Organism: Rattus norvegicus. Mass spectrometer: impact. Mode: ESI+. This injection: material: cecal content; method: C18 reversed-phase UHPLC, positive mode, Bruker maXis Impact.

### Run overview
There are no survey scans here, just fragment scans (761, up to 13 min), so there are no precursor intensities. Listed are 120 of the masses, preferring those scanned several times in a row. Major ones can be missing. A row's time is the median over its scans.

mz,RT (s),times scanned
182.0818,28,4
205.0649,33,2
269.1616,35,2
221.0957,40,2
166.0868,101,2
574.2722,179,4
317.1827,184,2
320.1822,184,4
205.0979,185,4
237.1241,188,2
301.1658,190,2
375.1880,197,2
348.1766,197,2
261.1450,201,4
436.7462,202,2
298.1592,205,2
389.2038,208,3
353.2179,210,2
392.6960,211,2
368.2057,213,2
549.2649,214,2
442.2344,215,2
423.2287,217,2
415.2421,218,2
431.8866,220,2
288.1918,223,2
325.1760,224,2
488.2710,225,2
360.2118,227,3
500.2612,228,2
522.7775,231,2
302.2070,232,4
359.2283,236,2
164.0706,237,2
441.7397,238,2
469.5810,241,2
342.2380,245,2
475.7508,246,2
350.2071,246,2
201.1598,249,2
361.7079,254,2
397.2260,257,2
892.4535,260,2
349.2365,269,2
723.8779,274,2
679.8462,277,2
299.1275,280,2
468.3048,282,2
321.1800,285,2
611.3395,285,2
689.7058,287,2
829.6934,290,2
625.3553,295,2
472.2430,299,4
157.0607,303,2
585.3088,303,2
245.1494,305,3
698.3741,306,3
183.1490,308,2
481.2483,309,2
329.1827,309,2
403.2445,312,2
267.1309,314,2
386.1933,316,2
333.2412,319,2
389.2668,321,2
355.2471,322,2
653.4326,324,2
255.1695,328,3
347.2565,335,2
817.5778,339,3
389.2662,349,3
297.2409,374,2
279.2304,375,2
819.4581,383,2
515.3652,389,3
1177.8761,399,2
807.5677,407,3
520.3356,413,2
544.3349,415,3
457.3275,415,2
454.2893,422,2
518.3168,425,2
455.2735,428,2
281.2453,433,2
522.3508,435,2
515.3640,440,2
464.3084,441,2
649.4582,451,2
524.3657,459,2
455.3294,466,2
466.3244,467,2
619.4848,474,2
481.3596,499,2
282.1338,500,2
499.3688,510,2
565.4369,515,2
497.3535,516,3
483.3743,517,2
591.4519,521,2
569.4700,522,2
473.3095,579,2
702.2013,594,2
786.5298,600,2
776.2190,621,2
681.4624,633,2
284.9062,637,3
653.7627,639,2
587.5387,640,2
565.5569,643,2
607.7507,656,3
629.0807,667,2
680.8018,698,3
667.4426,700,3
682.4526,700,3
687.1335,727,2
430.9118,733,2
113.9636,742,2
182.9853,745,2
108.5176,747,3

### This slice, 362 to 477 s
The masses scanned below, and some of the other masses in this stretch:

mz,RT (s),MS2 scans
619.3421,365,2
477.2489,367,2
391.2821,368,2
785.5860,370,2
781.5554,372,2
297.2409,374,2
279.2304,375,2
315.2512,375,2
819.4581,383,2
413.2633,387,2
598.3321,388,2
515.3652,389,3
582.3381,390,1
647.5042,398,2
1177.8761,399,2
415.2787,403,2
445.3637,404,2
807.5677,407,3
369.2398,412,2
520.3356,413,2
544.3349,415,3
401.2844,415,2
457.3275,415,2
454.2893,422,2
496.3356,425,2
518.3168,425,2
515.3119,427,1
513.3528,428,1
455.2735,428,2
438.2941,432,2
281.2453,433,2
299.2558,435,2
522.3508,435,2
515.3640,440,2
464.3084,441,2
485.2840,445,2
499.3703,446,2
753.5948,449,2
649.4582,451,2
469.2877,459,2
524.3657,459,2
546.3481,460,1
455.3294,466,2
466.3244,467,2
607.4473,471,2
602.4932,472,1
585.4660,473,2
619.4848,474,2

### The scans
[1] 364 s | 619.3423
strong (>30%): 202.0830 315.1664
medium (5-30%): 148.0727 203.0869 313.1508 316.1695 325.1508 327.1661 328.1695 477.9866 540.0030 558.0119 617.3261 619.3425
[M+Na]+ of C33H48N4O6, probably Stercobilinogen, CCC1C(=O)NC(Cc2[nH]c(Cc3[nH]c(CC4NC(=O)C(C)C4CC)c(C)c3CCC(=O)O)c(CCC(=O)O)c2C)C1C.
Structure candidates for C33H48N4O6 [M+Na]+, most likely first:
Stercobilinogen, CCC1C(=O)NC(Cc2[nH]c(Cc3[nH]c(CC4NC(=O)C(C)C4CC)c(C)c3CCC(=O)O)c(CCC(=O)O)c2C)C1C 0.71
not listed 0.29

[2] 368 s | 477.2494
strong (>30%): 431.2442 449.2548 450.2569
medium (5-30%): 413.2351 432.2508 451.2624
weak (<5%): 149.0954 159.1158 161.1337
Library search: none. No confident formula. Losses from the precursor: CO to 449.2548, CH2O2 to 431.2442, CH2O2 + H2O to 413.2351.

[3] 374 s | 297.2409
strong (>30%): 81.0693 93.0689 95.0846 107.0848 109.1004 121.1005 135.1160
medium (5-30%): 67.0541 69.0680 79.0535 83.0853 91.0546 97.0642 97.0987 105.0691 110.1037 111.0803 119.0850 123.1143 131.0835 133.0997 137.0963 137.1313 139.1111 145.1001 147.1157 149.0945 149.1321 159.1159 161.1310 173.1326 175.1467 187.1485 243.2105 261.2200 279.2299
Tentatively the lipid FA 18:2;O (C18H32O3, [M+H]+).
Peak assignments:
279.2299 C18H31O2+ (loss of H2O)
261.2200 C18H29O+ (loss of 2 H2O)
243.2105 C18H27+ (loss of 3 H2O)
161.1310 C12H17+
159.1159 C12H15+
149.1321 C11H17+
149.0945 C10H13O+
147.1157 C11H15+
145.1001 C11H13+
139.1111 C9H15O+
137.1313 C10H17+
137.0963 C9H13O+
135.1160 C10H15+
133.0997 C10H13+
131.0835 C10H11+
121.1005 C9H13+
119.0850 C9H11+
111.0803 C7H11O+
109.1004 C8H13+
107.0848 C8H11+
105.0691 C8H9+
97.0642 C6H9O+
95.0846 C7H11+
93.0689 C7H9+
91.0546 C7H7+
83.0853 C6H11+
81.0693 C6H9+
79.0535 C6H7+
69.0680 C5H9+
67.0541 C5H7+

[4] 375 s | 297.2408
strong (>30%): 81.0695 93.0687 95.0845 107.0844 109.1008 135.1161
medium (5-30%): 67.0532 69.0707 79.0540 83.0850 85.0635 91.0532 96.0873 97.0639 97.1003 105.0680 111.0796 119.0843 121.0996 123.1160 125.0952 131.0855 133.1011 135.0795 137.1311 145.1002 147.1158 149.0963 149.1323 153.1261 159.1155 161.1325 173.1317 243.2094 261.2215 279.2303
Tentatively the lipid FA 18:2;O (C18H32O3, [M+H]+).
Peak assignments:
279.2303 C18H31O2+ (loss of H2O)
261.2215 C18H29O+ (loss of 2 H2O)
243.2094 C18H27+ (loss of 3 H2O)
161.1325 C12H17+
159.1155 C12H15+
153.1261 C10H17O+
149.1323 C11H17+
149.0963 C10H13O+
147.1158 C11H15+
145.1002 C11H13+
137.1311 C10H17+
135.1161 C10H15+
135.0795 C9H11O+
133.1011 C10H13+
131.0855 C10H11+
125.0952 C8H13O+
123.1160 C9H15+
121.0996 C9H13+
119.0843 C9H11+
111.0796 C7H11O+
109.1008 C8H13+
107.0844 C8H11+
105.0680 C8H9+
97.1003 C7H13+
97.0639 C6H9O+
95.0845 C7H11+
93.0687 C7H9+
91.0532 C7H7+
85.0635 C5H9O+
83.0850 C6H11+
81.0695 C6H9+
79.0540 C6H7+
69.0707 C5H9+
67.0532 C5H7+

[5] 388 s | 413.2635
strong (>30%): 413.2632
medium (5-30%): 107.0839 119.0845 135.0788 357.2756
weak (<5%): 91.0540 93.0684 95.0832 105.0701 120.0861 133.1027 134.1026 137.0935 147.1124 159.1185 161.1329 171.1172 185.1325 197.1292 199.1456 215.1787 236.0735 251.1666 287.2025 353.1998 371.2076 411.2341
C24H38NaO4+; most likely C24H38O4 as [M+Na]+. No structure assigned. This scan alone may not settle the call.
Structure candidates for C24H38O4 [M+Na]+, most likely first:
Apocholic acid, CC(CCC(=O)O)C1CCC2=C3CCC4CC(O)CCC4(C)C3CC(O)C21C 0.34
3beta,6beta-Dihydroxychol-4-en-24-oic Acid, CC(CCC(=O)O)C1CCC2C3CC(O)C4=CC(O)CCC4(C)C3CCC12C 0.03
3beta,12alpha-Dihydroxychol-5-en-24-oic Acid, CC(CCC(=O)O)C1CCC2C3CC=C4CC(O)CCC4(C)C3CC(O)C12C 0.03
not listed 0.60
Peak assignments:
413.2632 C24H38NaO4+ (precursor)
287.2025 C19H27O2+
215.1787 C16H23+
185.1325 C14H17+
171.1172 C13H15+
161.1329 C12H17+
137.0935 C7H14NaO+
119.0845 C9H11+
105.0701 C8H9+
91.0540 C7H7+

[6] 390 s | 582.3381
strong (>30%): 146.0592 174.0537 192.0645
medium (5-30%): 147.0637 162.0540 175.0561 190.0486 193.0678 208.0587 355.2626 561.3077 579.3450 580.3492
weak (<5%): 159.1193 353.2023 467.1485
Ion formula probably C34H48NO7+.
Peak assignments:
355.2626 C24H35O2+
208.0587 C10H10NO4+
192.0645 C10H10NO3+
190.0486 C10H8NO3+
174.0537 C10H8NO2+
162.0540 C9H8NO2+
146.0592 C9H8NO+

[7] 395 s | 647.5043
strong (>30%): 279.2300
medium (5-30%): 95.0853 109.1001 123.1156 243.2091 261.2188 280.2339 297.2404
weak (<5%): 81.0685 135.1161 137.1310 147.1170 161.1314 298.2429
Ion formula probably C36H71O9+.
Peak assignments:
297.2404 C18H33O3+
279.2300 C18H31O2+
261.2188 C18H29O+
243.2091 C18H27+
161.1314 C12H17+
147.1170 C11H15+
137.1310 C10H17+
135.1161 C10H15+
123.1156 C9H15+
109.1001 C8H13+
95.0853 C7H11+
81.0685 C6H9+

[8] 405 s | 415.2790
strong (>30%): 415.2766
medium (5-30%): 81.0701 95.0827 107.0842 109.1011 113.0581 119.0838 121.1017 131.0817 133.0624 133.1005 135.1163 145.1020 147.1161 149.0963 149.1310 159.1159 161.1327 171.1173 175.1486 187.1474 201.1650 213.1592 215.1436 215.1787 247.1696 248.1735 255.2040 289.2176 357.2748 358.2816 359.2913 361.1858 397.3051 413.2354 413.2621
C24H40NaO4+; most likely C24H40O4 as [M+Na]+. No structure assigned.
Structure candidates for C24H40O4 [M+Na]+, most likely first:
Deoxycholic acid, CC(CCC(=O)O)C1CCC2C3CCC4CC(O)CCC4(C)C3CC(O)C12C 0.08
ChenoDeoxyCholic acid, CC(CCC(=O)O)C1CCC2C3C(O)CC4CC(O)CCC4(C)C3CCC12C 0.06
CC(CCC(=O)O)C1CCC2C1C(C)CC1C2C(O)CC2CC(O)CCC21C 0.03
not listed 0.83
Peak assignments:
415.2766 C24H40NaO4+ (precursor)
289.2176 C19H29O2+
247.1696 C16H23O2+
215.1787 C16H23+
215.1436 C15H19O+
201.1650 C15H21+
187.1474 C14H19+
175.1486 C13H19+
171.1173 C13H15+
161.1327 C12H17+
159.1159 C12H15+
149.0963 C10H13O+
147.1161 C11H15+
145.1020 C11H13+
135.1163 C10H15+
133.1005 C10H13+
121.1017 C9H13+
109.1011 C8H13+
81.0701 C6H9+

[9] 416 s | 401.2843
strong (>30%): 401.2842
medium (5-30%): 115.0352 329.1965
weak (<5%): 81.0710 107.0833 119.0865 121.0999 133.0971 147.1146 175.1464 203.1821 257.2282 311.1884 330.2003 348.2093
C20H42NaO6+; most likely C20H42O6 as [M+Na]+. No structure assigned. This scan alone may not settle the call.
Peak assignments:
401.2842 C20H42NaO6+ (precursor)
257.2282 C19H29+
119.0865 C9H11+
115.0352 C3H8NaO3+
81.0710 C6H9+

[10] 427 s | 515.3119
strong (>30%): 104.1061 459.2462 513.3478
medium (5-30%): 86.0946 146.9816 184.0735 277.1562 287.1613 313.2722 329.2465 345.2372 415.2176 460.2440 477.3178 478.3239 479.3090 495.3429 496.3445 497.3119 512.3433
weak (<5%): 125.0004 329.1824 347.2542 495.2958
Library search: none. No confident formula. Losses from the precursor: C4H8 to 459.2462. Fragments with one fitting formula: 104.1061 C5H14NO+, 86.0946 C5H12N+. Possible markers: 104.1061 (choline).

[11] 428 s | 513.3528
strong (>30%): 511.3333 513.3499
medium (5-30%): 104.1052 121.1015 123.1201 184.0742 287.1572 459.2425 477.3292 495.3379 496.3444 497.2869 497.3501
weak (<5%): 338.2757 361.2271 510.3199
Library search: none. No confident formula. Losses from the precursor: 2 H2O to 477.3292. Fragments with one fitting formula: 121.1015 C9H13+, 104.1052 C5H14NO+. Possible markers: 104.1052 (choline).

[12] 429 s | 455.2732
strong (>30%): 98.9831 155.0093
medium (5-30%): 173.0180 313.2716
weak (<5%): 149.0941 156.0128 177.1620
C21H44O8P+; most likely C21H43O8P as [M+H]+. No structure assigned. This scan alone may not settle the call.
Peak assignments:
313.2716 C19H37O3+
177.1620 C13H21+
155.0093 C3H8O5P+
149.0941 C10H13O+
98.9831 H4O4P+

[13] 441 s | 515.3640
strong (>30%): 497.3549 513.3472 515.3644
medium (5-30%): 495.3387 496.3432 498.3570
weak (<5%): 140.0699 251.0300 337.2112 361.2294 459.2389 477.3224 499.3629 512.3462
Ion formula probably C30H52NaO5+. This scan alone may not settle the call.

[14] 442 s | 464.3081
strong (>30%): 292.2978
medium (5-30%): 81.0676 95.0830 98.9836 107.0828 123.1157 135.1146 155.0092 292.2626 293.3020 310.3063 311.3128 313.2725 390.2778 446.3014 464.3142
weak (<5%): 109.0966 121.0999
C23H47NO6P+; most likely C23H46NO6P as [M+H]+. No structure assigned. Class: Glycerophospholipids. This scan alone may not settle the call.
Structure candidates for C23H46NO6P [M+H]+, most likely first:
CCCCCC=CCC=CCCCCCCCCNCCOP(=O)(O)OCC(O)CO (in silico) 0.12
not listed 0.88
Peak assignments:
464.3142 C23H47NO6P+ (precursor)
446.3014 C23H45NO5P+ (loss of H2O)
390.2778 C20H41NO4P+ (loss of C3H6O2)
313.2725 C19H37O3+
310.3063 C20H40NO+
292.2978 C20H38N+
292.2626 C19H34NO+
155.0092 C3H8O5P+
135.1146 C10H15+
123.1157 C9H15+
121.0999 C9H13+
98.9836 H4O4P+
81.0676 C6H9+

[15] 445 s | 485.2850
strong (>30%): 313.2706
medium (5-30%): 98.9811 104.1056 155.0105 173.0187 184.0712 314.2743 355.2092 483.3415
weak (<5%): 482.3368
Likely the lipid LPG 16:0 (C22H45O9P, [M+H]+).
Peak assignments:
355.2092 C19H31O6+
313.2706 C19H37O3+
173.0187 C3H10O6P+

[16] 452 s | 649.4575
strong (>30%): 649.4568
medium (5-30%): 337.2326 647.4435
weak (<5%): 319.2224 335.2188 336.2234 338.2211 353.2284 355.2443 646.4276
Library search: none. Formula candidates: C38H66O6P+ 0.12.

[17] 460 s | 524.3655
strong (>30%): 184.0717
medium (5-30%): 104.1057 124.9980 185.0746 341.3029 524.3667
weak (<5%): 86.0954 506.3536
[M+H]+ of LPC 18:0, C26H54NO7P (rule-based lipid annotation). Branching and the place of the chain on the backbone are not determined.
Peak assignments:
524.3667 C26H55NO7P+ (precursor)
506.3536 C26H53NO6P+ (loss of H2O)
341.3029 C21H41O3+
184.0717 C5H15NO4P+
124.9980 C2H6O4P+
104.1057 C5H14NO+
86.0954 C5H12N+

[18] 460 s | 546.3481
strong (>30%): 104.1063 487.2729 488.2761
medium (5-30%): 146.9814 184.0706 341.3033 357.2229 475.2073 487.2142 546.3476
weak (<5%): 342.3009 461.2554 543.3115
Comes out with scan 17, and together they fit one molecule, C26H54NO7P, as [M+H]+ there and [M+Na]+ here. Tentatively the lipid LPC 18:0 (C26H54NO7P, [M+Na]+).
Peak assignments:
546.3476 C26H54NNaO7P+ (precursor)
487.2729 C23H45NaO7P+ (loss of C3H9N)
342.3009 C20H40NO3+
341.3033 C21H41O3+
146.9814 C2H5NaO4P+
104.1063 C5H14NO+

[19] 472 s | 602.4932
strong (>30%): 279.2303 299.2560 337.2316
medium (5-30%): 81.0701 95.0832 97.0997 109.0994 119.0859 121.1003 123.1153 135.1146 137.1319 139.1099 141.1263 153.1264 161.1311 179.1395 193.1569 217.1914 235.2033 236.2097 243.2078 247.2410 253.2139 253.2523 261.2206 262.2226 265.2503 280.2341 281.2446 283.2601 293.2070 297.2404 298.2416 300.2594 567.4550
Ion formula probably C34H68NO7+. This ion alone may not settle the call.
Peak assignments:
567.4550 C34H63O6+ (loss of H2O + NH3)
299.2560 C18H35O3+
297.2404 C18H33O3+
293.2070 C18H29O3+
283.2601 C18H35O2+
281.2446 C18H33O2+
279.2303 C18H31O2+
265.2503 C18H33O+
261.2206 C18H29O+
253.2523 C17H33O+
253.2139 C16H29O2+
247.2410 C18H31+
243.2078 C18H27+
235.2033 C16H27O+
193.1569 C13H21O+
161.1311 C12H17+
153.1264 C10H17O+
141.1263 C9H17O+
139.1099 C9H15O+
137.1319 C10H17+
135.1146 C10H15+
123.1153 C9H15+
121.1003 C9H13+
119.0859 C9H11+
109.0994 C8H13+
97.0997 C7H13+
95.0832 C7H11+
81.0701 C6H9+

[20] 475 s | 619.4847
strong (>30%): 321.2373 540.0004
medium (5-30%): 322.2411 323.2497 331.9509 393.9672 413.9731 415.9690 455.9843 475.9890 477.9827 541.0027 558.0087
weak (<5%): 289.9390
Ion formula C36H68NaO6+; adduct and structure open. Some main peaks are unassigned, so the spectrum may be mixed.

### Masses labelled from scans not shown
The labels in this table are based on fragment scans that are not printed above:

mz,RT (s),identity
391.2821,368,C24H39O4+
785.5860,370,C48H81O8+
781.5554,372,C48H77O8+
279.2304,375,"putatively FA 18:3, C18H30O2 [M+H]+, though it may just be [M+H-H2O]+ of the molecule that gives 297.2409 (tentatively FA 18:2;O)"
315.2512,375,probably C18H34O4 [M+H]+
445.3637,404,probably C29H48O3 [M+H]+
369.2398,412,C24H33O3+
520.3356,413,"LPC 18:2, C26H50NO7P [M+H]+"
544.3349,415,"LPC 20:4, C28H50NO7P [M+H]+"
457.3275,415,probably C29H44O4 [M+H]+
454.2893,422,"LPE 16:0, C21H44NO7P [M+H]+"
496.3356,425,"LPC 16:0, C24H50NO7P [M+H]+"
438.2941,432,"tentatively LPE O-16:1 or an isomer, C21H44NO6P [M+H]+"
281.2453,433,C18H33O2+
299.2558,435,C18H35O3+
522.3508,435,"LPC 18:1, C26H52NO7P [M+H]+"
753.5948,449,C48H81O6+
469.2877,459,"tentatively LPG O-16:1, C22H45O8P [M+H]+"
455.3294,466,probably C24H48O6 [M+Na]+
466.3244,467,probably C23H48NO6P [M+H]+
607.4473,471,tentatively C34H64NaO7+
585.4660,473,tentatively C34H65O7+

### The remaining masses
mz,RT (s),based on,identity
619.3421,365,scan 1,"likely Stercobilinogen, C33H48N4O6 [M+Na]+"
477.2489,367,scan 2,unassigned
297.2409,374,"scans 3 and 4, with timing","tentatively FA 18:2;O, C18H32O3 [M+H]+, though it may just be [M+H-H2O]+ of the molecule that gives 315.2512 (C18H34O4)"
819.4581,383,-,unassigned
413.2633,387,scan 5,probably C24H38O4 [M+Na]+
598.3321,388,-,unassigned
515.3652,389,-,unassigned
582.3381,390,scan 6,tentatively C34H48NO7+
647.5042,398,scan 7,tentatively C36H71O9+
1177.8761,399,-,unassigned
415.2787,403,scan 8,probably C24H40O4 [M+Na]+
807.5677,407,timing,probably [2M+Na]+ of the molecule that gives 415.2787 (C24H40O4)
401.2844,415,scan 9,probably C20H42O6 [M+Na]+
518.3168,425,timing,probably [M+Na]+ of the molecule that gives 496.3356 (LPC 16:0)
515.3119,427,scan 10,unassigned
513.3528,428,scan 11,unassigned
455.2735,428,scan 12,probably C21H43O8P [M+H]+
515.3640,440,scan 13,tentatively C30H52NaO5+
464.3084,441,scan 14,probably C23H46NO6P [M+H]+
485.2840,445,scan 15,"likely LPG 16:0, C22H45O9P [M+H]+"
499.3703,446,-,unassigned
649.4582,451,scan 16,unassigned
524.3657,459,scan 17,"LPC 18:0, C26H54NO7P [M+H]+"
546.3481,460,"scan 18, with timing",probably [M+Na]+ of the molecule that gives 524.3657 (LPC 18:0)
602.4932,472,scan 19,tentatively C34H68NO7+
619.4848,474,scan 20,probably C36H68NaO6+ (the spectrum may be mixed)

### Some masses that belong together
- At 403 s, 2 masses probably come from one molecule, C24H40O4: 415.2787 [M+Na]+ and 807.5677 [2M+Na]+.
- At 425 s, 2 masses probably come from one molecule, LPC 16:0 (C24H50NO7P): 496.3356 [M+H]+ and 518.3168 [M+Na]+.
- At 459 s, 2 masses probably come from one molecule, LPC 18:0 (C26H54NO7P): 524.3657 [M+H]+ and 546.3481 [M+Na]+.